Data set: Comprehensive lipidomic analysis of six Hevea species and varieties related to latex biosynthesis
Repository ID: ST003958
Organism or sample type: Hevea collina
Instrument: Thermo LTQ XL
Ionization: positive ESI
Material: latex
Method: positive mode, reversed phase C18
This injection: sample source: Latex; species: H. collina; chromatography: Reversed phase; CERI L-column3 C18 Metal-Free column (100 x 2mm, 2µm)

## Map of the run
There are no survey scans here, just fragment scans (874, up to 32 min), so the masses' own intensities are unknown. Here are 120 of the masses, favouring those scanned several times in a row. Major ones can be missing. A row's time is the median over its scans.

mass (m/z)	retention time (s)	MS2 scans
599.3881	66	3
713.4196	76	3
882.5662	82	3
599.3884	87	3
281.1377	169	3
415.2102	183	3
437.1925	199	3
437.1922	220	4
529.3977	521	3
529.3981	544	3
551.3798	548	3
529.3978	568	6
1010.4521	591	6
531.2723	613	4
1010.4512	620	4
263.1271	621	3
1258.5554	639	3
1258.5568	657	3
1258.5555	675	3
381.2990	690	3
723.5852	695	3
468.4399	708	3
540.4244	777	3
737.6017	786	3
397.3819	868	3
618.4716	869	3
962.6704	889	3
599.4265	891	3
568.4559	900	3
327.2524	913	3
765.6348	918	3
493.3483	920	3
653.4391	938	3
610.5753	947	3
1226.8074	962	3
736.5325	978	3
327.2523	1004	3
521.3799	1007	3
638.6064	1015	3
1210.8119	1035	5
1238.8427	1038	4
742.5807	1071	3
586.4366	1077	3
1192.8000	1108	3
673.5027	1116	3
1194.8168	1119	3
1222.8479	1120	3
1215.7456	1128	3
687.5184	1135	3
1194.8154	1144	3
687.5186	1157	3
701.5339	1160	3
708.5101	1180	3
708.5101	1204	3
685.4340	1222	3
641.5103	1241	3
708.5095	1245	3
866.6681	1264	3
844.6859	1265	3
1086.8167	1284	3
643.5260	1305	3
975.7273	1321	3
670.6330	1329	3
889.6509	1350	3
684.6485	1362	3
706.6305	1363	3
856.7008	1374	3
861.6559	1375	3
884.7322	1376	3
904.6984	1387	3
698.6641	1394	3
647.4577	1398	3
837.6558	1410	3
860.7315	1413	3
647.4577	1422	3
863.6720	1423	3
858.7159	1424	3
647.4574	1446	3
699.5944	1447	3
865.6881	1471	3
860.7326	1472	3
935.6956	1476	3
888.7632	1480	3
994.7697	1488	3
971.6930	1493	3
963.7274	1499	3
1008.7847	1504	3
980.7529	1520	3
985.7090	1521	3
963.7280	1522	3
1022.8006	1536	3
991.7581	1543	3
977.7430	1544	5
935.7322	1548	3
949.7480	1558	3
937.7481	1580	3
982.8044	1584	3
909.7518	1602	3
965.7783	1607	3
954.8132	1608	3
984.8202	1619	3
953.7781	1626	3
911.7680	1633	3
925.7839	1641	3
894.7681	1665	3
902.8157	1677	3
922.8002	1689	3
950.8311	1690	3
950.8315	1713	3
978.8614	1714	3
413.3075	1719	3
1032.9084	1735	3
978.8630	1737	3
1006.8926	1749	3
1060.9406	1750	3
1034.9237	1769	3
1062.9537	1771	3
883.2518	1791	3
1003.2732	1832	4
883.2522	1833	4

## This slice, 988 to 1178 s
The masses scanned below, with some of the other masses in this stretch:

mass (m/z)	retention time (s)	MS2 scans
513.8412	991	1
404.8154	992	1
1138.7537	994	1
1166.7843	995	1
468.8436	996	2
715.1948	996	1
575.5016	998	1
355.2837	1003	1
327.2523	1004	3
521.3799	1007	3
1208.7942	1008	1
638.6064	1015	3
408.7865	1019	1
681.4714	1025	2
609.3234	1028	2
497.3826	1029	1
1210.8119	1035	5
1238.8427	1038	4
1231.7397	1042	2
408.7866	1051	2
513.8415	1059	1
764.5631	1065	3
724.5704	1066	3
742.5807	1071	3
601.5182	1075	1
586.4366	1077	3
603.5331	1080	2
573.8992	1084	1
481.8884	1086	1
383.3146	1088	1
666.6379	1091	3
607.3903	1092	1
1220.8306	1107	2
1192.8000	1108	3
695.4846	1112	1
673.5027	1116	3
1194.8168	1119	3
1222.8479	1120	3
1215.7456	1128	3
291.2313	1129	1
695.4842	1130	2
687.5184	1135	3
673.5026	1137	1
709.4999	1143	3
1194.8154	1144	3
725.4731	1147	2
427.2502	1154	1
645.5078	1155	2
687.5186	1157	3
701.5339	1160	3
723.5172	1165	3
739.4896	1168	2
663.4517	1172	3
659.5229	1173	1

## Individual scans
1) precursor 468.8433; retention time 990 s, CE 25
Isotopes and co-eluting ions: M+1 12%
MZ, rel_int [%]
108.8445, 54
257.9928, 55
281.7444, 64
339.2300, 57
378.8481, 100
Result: Likely inorganic or metal-containing ion. (p = 0.65)

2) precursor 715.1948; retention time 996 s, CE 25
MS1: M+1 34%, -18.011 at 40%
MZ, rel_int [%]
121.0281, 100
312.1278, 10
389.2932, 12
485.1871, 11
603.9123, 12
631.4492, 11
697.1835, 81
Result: Losses from the precursor: H2O to 697.1835. Candidate ion formulas, none certain: C31H37F2N2O13S+, score 0.89. If right, neutral C31H36F2N2O13S, [M+H]+. If C31H37F2N2O13S+: assigned ions: 697.1835 C31H35F2N2O12S+, 389.2932 C27H37N2+, 312.1278 C11H22NO9+.

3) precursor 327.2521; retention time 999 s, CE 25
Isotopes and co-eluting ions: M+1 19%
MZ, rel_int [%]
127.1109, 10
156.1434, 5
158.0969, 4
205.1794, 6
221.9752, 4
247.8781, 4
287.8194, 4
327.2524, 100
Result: Ion formula probably C19H35O4+.

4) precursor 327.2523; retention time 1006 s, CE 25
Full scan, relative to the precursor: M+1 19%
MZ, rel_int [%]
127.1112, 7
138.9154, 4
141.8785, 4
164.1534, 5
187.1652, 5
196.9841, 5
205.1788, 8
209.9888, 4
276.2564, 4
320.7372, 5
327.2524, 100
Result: Ion formula probably C19H35O4+.

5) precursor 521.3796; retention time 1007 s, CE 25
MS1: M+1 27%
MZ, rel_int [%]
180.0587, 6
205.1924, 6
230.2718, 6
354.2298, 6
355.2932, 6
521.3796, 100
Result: Ion formula probably C29H54NaO6+. This scan alone may not settle the call.

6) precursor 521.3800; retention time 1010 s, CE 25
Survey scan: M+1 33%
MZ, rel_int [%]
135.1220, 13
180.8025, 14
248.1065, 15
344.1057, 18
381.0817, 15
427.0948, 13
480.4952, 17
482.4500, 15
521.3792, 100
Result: Ion formula probably C29H54NaO6+. This scan alone may not settle the call.

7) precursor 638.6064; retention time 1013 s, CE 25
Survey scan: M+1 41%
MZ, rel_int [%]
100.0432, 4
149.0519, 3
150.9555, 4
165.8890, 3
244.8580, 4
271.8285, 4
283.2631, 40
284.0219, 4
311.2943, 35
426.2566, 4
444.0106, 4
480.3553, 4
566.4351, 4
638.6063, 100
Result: Ion formula probably C40H80NO4+.

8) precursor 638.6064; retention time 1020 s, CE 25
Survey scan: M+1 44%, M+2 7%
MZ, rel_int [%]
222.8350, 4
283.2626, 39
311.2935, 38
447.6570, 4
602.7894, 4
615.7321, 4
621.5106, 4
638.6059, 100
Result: Ion formula probably C40H80NO4+. (p = 0.72).
Peaks:
283.2626 C18H35O2+
311.2935 C20H39O2+
638.6059 C40H80NO4+ precursor

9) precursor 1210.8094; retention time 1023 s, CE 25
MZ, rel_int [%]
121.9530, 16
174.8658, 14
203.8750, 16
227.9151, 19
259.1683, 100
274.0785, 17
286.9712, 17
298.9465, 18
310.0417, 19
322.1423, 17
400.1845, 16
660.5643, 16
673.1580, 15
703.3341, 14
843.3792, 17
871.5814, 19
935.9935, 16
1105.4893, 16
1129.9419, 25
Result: Ion formula probably C61H109N11NaO12+. This scan alone may not settle the call. (p = 0.70).
Peaks:
259.1683 C17H23O2+
Structure candidates for C61H109N11O12 [M+Na]+, most likely first:
Cyclosporin B, CC=CCC(C)C(O)C1C(=O)NC(C)C(=O)N(C)CC(=O)N(C)C(CC(C)C)C(=O)NC(C(C)C)C(=O)N(C)C(CC(C)C)C(=O)NC(C)C(=O)NC(C)C(=O)N(C)C(CC(C)C)C(=O)N(C)C(CC(C)C)C(=O)N(C)C(C(C)C)C(=O)N1C (14%)
Cyclosporin E, CC=CCC(C)C(O)C1C(=O)NC(CC)C(=O)N(C)CC(=O)N(C)C(CC(C)C)C(=O)NC(C(C)C)C(=O)N(C)C(CC(C)C)C(=O)NC(C)C(=O)NC(C)C(=O)N(C)C(CC(C)C)C(=O)N(C)C(CC(C)C)C(=O)NC(C(C)C)C(=O)N1C (5%)
cyclosporin A metabolite M21, CC=CCC(C)C(O)C1C(=O)NC(CC)C(=O)N(C)CC(=O)NC(CC(C)C)C(=O)NC(C(C)C)C(=O)N(C)C(CC(C)C)C(=O)NC(C)C(=O)NC(C)C(=O)N(C)C(CC(C)C)C(=O)N(C)C(CC(C)C)C(=O)N(C)C(C(C)C)C(=O)N1C (3%)
not listed (78%)

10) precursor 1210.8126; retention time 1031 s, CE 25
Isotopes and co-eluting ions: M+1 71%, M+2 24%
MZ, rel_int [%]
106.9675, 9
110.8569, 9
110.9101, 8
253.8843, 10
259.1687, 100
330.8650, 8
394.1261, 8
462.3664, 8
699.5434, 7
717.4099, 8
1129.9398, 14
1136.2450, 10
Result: Ion formula probably C61H109N11NaO12+. (p = 0.51).
Peaks:
259.1687 C17H23O2+
462.3664 C27H48N3O3+
Structure candidates for C61H109N11O12 [M+Na]+, most likely first:
Cyclosporin B, CC=CCC(C)C(O)C1C(=O)NC(C)C(=O)N(C)CC(=O)N(C)C(CC(C)C)C(=O)NC(C(C)C)C(=O)N(C)C(CC(C)C)C(=O)NC(C)C(=O)NC(C)C(=O)N(C)C(CC(C)C)C(=O)N(C)C(CC(C)C)C(=O)N(C)C(C(C)C)C(=O)N1C (11%)
Cyclosporin E, CC=CCC(C)C(O)C1C(=O)NC(CC)C(=O)N(C)CC(=O)N(C)C(CC(C)C)C(=O)NC(C(C)C)C(=O)N(C)C(CC(C)C)C(=O)NC(C)C(=O)NC(C)C(=O)N(C)C(CC(C)C)C(=O)N(C)C(CC(C)C)C(=O)NC(C(C)C)C(=O)N1C (6%)
cyclosporin A metabolite M21, CC=CCC(C)C(O)C1C(=O)NC(CC)C(=O)N(C)CC(=O)NC(CC(C)C)C(=O)NC(C(C)C)C(=O)N(C)C(CC(C)C)C(=O)NC(C)C(=O)NC(C)C(=O)N(C)C(CC(C)C)C(=O)N(C)C(CC(C)C)C(=O)N(C)C(C(C)C)C(=O)N1C (4%)
not listed (79%)

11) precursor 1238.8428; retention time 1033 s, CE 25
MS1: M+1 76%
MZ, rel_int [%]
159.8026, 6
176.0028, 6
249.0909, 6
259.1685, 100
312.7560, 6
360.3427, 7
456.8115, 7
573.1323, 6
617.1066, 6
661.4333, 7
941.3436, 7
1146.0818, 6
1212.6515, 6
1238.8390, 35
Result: Ion formula probably C63H113N11NaO12+. (p = 0.60). Likely class: Peptidomimetics.
Peaks:
259.1685 C17H23O2+
360.3427 C17H42N7O+
1238.8390 C63H113N11NaO12+ precursor

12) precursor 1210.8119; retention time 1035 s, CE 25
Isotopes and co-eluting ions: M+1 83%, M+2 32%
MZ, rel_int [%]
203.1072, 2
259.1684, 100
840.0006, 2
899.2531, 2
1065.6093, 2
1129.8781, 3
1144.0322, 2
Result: Ion formula probably C61H109N11NaO12+. This scan alone may not settle the call. (p = 0.70).
Peaks:
259.1684 C17H23O2+
Structure candidates for C61H109N11O12 [M+Na]+, most likely first:
Cyclosporin B, CC=CCC(C)C(O)C1C(=O)NC(C)C(=O)N(C)CC(=O)N(C)C(CC(C)C)C(=O)NC(C(C)C)C(=O)N(C)C(CC(C)C)C(=O)NC(C)C(=O)NC(C)C(=O)N(C)C(CC(C)C)C(=O)N(C)C(CC(C)C)C(=O)N(C)C(C(C)C)C(=O)N1C (14%)
Cyclosporin E, CC=CCC(C)C(O)C1C(=O)NC(CC)C(=O)N(C)CC(=O)N(C)C(CC(C)C)C(=O)NC(C(C)C)C(=O)N(C)C(CC(C)C)C(=O)NC(C)C(=O)NC(C)C(=O)N(C)C(CC(C)C)C(=O)N(C)C(CC(C)C)C(=O)NC(C(C)C)C(=O)N1C (5%)
cyclosporin A metabolite M21, CC=CCC(C)C(O)C1C(=O)NC(CC)C(=O)N(C)CC(=O)NC(CC(C)C)C(=O)NC(C(C)C)C(=O)N(C)C(CC(C)C)C(=O)NC(C)C(=O)NC(C)C(=O)N(C)C(CC(C)C)C(=O)N(C)C(CC(C)C)C(=O)N(C)C(C(C)C)C(=O)N1C (3%)
not listed (78%)

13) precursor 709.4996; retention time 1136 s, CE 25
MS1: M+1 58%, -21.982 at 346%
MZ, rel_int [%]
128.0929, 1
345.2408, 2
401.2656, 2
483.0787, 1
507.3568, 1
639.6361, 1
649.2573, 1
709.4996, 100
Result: C42H70NaO7+; most likely C42H70O7 as [M+Na]+. No structure assigned.

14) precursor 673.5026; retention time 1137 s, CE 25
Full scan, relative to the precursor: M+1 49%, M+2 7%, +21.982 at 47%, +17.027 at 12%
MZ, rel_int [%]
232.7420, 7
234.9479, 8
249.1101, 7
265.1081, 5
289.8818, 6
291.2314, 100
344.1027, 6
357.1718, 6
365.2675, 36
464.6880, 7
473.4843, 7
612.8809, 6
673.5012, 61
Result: Ion formula probably C41H69O7+. (p = 0.81).
Peaks:
249.1101 C14H17O4+
291.2314 C19H31O2+
365.2675 C22H37O4+
673.5012 C41H69O7+ precursor

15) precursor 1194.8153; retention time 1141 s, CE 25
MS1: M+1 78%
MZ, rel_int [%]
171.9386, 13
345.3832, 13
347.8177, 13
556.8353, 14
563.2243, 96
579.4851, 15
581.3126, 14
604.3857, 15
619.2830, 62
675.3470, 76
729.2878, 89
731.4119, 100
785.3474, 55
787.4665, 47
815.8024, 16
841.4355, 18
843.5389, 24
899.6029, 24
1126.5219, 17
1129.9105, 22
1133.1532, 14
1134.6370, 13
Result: Ion formula probably C73H112NO12+.

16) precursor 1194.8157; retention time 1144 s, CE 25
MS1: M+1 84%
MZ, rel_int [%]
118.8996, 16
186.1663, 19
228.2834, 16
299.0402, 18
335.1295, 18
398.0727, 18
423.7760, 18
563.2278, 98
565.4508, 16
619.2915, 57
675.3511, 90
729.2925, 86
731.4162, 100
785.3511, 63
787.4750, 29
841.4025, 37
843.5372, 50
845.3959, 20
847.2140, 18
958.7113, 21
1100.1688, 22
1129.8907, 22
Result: Ion formula probably C73H112NO12+.

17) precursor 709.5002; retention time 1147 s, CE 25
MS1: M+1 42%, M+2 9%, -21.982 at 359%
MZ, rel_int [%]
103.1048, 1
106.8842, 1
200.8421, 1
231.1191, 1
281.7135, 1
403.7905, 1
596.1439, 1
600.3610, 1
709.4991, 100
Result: The ion is C42H70NaO7+. This ion alone may not settle the call.

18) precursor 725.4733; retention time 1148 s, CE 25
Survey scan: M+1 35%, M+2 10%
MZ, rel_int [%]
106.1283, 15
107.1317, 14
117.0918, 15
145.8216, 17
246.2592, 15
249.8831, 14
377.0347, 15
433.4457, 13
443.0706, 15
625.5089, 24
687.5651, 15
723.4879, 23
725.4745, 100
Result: This mass peaks at the same time as that of scan 13, and the two masses fit one molecule, C42H70O7, as [M+Na]+ there and [M+K]+ here. So this ion is probably C42H70KO7+.

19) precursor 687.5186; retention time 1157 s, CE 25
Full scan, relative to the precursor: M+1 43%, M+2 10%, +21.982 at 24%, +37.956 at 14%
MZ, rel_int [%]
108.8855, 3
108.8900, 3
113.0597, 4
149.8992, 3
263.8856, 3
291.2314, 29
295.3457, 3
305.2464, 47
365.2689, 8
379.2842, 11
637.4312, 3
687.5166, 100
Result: Tentatively CCCCCc1cc(C)c(CCCCCCCCC(=O)OCC(CO)OC(=O)CCCCCCCCCCc2oc(CCC)c(C)c2C)o1 or a related isomer (C42H70O7, [M+H]+).

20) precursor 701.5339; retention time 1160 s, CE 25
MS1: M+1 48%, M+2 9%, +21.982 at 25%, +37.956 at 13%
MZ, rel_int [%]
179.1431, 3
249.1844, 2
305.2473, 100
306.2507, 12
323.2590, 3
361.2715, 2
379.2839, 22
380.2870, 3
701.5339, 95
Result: The ion is C43H73O7+.

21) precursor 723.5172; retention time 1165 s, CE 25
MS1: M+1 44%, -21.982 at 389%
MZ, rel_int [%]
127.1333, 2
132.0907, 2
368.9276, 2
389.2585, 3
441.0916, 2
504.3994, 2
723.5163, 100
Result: The ion is C43H72NaO7+. This ion alone may not settle the call.

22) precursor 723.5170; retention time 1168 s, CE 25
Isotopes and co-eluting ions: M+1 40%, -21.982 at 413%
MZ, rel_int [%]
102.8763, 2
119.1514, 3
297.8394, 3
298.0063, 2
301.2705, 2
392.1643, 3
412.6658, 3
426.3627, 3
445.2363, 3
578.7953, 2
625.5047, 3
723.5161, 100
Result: The ion is C43H72NaO7+. This ion alone may not settle the call.

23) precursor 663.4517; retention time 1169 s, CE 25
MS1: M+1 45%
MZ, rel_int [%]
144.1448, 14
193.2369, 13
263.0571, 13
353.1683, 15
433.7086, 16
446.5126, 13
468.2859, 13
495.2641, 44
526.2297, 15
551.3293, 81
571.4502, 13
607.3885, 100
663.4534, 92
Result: The ion is C42H64O4P+. This scan alone may not settle the call.

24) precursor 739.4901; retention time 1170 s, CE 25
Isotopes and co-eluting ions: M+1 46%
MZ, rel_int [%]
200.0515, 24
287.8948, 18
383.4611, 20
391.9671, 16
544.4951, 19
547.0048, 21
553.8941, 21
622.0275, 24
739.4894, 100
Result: The ion is C43H72KO7+. This ion alone may not settle the call. Some main peaks are unassigned, so the spectrum may be mixed.

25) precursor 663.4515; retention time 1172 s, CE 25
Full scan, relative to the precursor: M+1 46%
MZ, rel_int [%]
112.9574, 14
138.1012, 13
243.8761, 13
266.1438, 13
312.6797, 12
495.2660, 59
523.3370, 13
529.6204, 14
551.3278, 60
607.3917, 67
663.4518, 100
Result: The ion is C42H64O4P+. This scan alone may not settle the call.

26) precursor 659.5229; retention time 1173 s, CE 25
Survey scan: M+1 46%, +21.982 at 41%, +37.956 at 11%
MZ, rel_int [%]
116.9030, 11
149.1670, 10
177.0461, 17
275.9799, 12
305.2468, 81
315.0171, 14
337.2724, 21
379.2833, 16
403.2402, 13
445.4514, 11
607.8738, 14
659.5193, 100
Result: Ion formula probably C41H71O6+. (p = 0.68).
Peaks:
305.2468 C20H33O2+
337.2724 C21H37O3+
379.2833 C23H39O4+
659.5193 C41H71O6+ precursor

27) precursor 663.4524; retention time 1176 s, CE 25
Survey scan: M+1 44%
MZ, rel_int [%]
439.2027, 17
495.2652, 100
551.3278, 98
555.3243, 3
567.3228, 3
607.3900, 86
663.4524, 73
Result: The ion is C42H64O4P+.

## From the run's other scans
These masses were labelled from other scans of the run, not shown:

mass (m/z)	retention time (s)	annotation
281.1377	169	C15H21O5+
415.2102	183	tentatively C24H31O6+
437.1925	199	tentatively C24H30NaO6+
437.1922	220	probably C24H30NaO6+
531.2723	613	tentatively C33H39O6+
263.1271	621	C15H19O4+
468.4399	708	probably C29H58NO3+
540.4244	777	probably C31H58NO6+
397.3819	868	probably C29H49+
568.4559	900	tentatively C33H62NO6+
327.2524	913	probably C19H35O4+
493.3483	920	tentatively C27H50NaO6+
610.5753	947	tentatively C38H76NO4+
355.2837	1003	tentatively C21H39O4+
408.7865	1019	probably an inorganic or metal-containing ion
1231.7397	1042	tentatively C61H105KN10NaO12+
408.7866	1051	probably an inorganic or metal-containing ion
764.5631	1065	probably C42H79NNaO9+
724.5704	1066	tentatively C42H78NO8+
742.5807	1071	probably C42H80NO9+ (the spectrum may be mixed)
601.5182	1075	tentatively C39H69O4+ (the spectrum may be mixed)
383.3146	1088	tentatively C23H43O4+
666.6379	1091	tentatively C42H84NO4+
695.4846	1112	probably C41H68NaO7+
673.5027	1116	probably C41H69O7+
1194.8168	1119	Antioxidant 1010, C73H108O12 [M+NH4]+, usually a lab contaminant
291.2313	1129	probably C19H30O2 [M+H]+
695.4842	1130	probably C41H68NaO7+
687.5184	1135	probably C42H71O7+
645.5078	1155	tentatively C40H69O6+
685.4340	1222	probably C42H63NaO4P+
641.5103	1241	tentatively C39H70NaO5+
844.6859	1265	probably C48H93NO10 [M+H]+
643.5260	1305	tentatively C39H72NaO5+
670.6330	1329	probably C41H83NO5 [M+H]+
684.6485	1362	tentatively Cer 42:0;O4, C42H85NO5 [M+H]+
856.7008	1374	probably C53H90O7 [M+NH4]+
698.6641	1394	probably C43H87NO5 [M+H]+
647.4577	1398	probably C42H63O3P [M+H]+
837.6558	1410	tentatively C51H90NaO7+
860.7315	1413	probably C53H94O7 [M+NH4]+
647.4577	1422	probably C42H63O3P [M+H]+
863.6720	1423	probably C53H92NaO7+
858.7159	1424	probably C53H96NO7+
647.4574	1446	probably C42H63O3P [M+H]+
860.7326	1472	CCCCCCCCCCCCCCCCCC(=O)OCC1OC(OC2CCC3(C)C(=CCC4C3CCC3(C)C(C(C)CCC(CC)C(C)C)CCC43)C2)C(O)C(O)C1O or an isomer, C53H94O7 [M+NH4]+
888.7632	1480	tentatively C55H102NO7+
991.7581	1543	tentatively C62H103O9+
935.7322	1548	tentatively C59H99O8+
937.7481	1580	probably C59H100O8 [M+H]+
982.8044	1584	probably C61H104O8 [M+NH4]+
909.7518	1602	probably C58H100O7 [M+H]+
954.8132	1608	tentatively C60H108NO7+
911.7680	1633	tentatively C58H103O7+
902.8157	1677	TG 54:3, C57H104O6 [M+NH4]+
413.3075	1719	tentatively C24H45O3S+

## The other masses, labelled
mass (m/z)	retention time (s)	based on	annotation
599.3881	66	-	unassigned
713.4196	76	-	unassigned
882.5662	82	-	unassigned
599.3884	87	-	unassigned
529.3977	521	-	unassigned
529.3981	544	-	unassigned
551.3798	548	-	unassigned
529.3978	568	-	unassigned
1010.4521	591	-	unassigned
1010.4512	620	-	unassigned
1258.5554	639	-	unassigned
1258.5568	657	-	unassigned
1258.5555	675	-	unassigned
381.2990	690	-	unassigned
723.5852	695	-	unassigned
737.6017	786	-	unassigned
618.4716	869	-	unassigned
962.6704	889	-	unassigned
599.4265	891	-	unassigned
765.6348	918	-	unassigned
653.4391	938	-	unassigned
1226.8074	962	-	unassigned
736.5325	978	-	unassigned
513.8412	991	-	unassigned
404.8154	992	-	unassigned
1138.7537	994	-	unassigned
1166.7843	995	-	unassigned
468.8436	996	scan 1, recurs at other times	probably an inorganic or metal-containing ion (perhaps background, or a peak's tail)
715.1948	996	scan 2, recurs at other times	unassigned (perhaps background, or a peak's tail)
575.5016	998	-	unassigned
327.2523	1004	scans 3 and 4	tentatively C19H35O4+
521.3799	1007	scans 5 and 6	tentatively C29H54NaO6+
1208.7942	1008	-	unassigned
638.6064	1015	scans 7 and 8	tentatively C40H80NO4+
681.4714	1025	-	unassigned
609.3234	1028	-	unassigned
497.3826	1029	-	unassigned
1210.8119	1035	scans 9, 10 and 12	tentatively C61H109N11NaO12+
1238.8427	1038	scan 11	tentatively C63H113N11NaO12+
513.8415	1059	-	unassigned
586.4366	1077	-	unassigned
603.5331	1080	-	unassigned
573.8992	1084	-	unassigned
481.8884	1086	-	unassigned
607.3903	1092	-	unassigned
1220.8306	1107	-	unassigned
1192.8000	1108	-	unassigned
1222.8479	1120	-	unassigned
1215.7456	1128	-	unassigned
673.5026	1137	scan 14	tentatively C41H69O7+
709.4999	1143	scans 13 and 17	probably C42H70O7 [M+Na]+
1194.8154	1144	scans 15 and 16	tentatively C73H112NO12+
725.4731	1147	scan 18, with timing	probably [M+K]+ of the molecule that gives 709.4999 (C42H70O7)
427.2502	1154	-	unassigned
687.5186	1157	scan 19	tentatively CCCCCc1cc(C)c(CCCCCCCCC(=O)OCC(CO)OC(=O)CCCCCCCCCCc2oc(CCC)c(C)c2C)o1 or an isomer, C42H70O7 [M+H]+
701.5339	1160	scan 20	probably C43H73O7+
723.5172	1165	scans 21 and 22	probably C43H72NaO7+
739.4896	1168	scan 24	probably C43H72KO7+ (the spectrum may be mixed)
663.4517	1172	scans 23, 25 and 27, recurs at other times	probably C42H64O4P+ (perhaps background, or a peak's tail)
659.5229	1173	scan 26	tentatively C41H71O6+
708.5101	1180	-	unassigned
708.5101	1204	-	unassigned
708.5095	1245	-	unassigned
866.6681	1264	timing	probably [M+Na]+ of the molecule that gives 844.6859 (C48H93NO10)
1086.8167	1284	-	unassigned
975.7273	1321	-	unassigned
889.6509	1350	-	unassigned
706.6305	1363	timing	probably [M+Na]+ of the molecule that gives 684.6485 (tentatively Cer 42:0;O4)
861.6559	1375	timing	probably [M+Na]+ of the molecule that gives 856.7008 (C53H90O7)
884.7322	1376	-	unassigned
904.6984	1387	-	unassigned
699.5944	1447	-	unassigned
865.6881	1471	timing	probably [M+Na]+ of the molecule that gives 860.7326 (C53H94O7)
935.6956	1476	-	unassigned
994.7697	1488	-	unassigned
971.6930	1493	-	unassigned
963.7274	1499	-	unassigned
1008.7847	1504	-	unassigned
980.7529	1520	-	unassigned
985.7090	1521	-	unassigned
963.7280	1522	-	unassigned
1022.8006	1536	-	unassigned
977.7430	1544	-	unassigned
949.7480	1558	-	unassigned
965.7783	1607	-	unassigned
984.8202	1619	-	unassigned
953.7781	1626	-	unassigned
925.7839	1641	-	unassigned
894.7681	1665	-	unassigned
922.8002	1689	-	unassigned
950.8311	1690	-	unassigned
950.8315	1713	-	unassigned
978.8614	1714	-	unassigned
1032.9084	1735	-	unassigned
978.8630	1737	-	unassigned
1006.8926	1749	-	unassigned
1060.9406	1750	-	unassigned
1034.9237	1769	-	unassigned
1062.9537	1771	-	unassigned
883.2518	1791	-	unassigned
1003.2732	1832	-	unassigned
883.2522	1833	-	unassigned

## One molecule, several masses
- At 1143 s, 2 masses probably come from one molecule, C42H70O7: 709.4999 [M+Na]+ and 725.4731 [M+K]+.
- At 1265 s, 2 masses probably come from one molecule, C48H93NO10: 844.6859 [M+H]+ and 866.6681 [M+Na]+.
- At 1362 s, 2 masses probably come from one molecule, tentatively Cer 42:0;O4 (C42H85NO5): 684.6485 [M+H]+ and 706.6305 [M+Na]+.
- At 1374 s, 2 masses probably come from one molecule, C53H90O7: 856.7008 [M+NH4]+ and 861.6559 [M+Na]+.
- At 1472 s, 2 masses probably come from one molecule, CCCCCCCCCCCCCCCCCC(=O)OCC1OC(OC2CCC3(C)C(=CCC4C3CCC3(C)C(C(C)CCC(CC)C(C)C)CCC43)C2)C(O)C(O)C1O or an isomer (C53H94O7): 860.7326 [M+NH4]+ and 865.6881 [M+Na]+.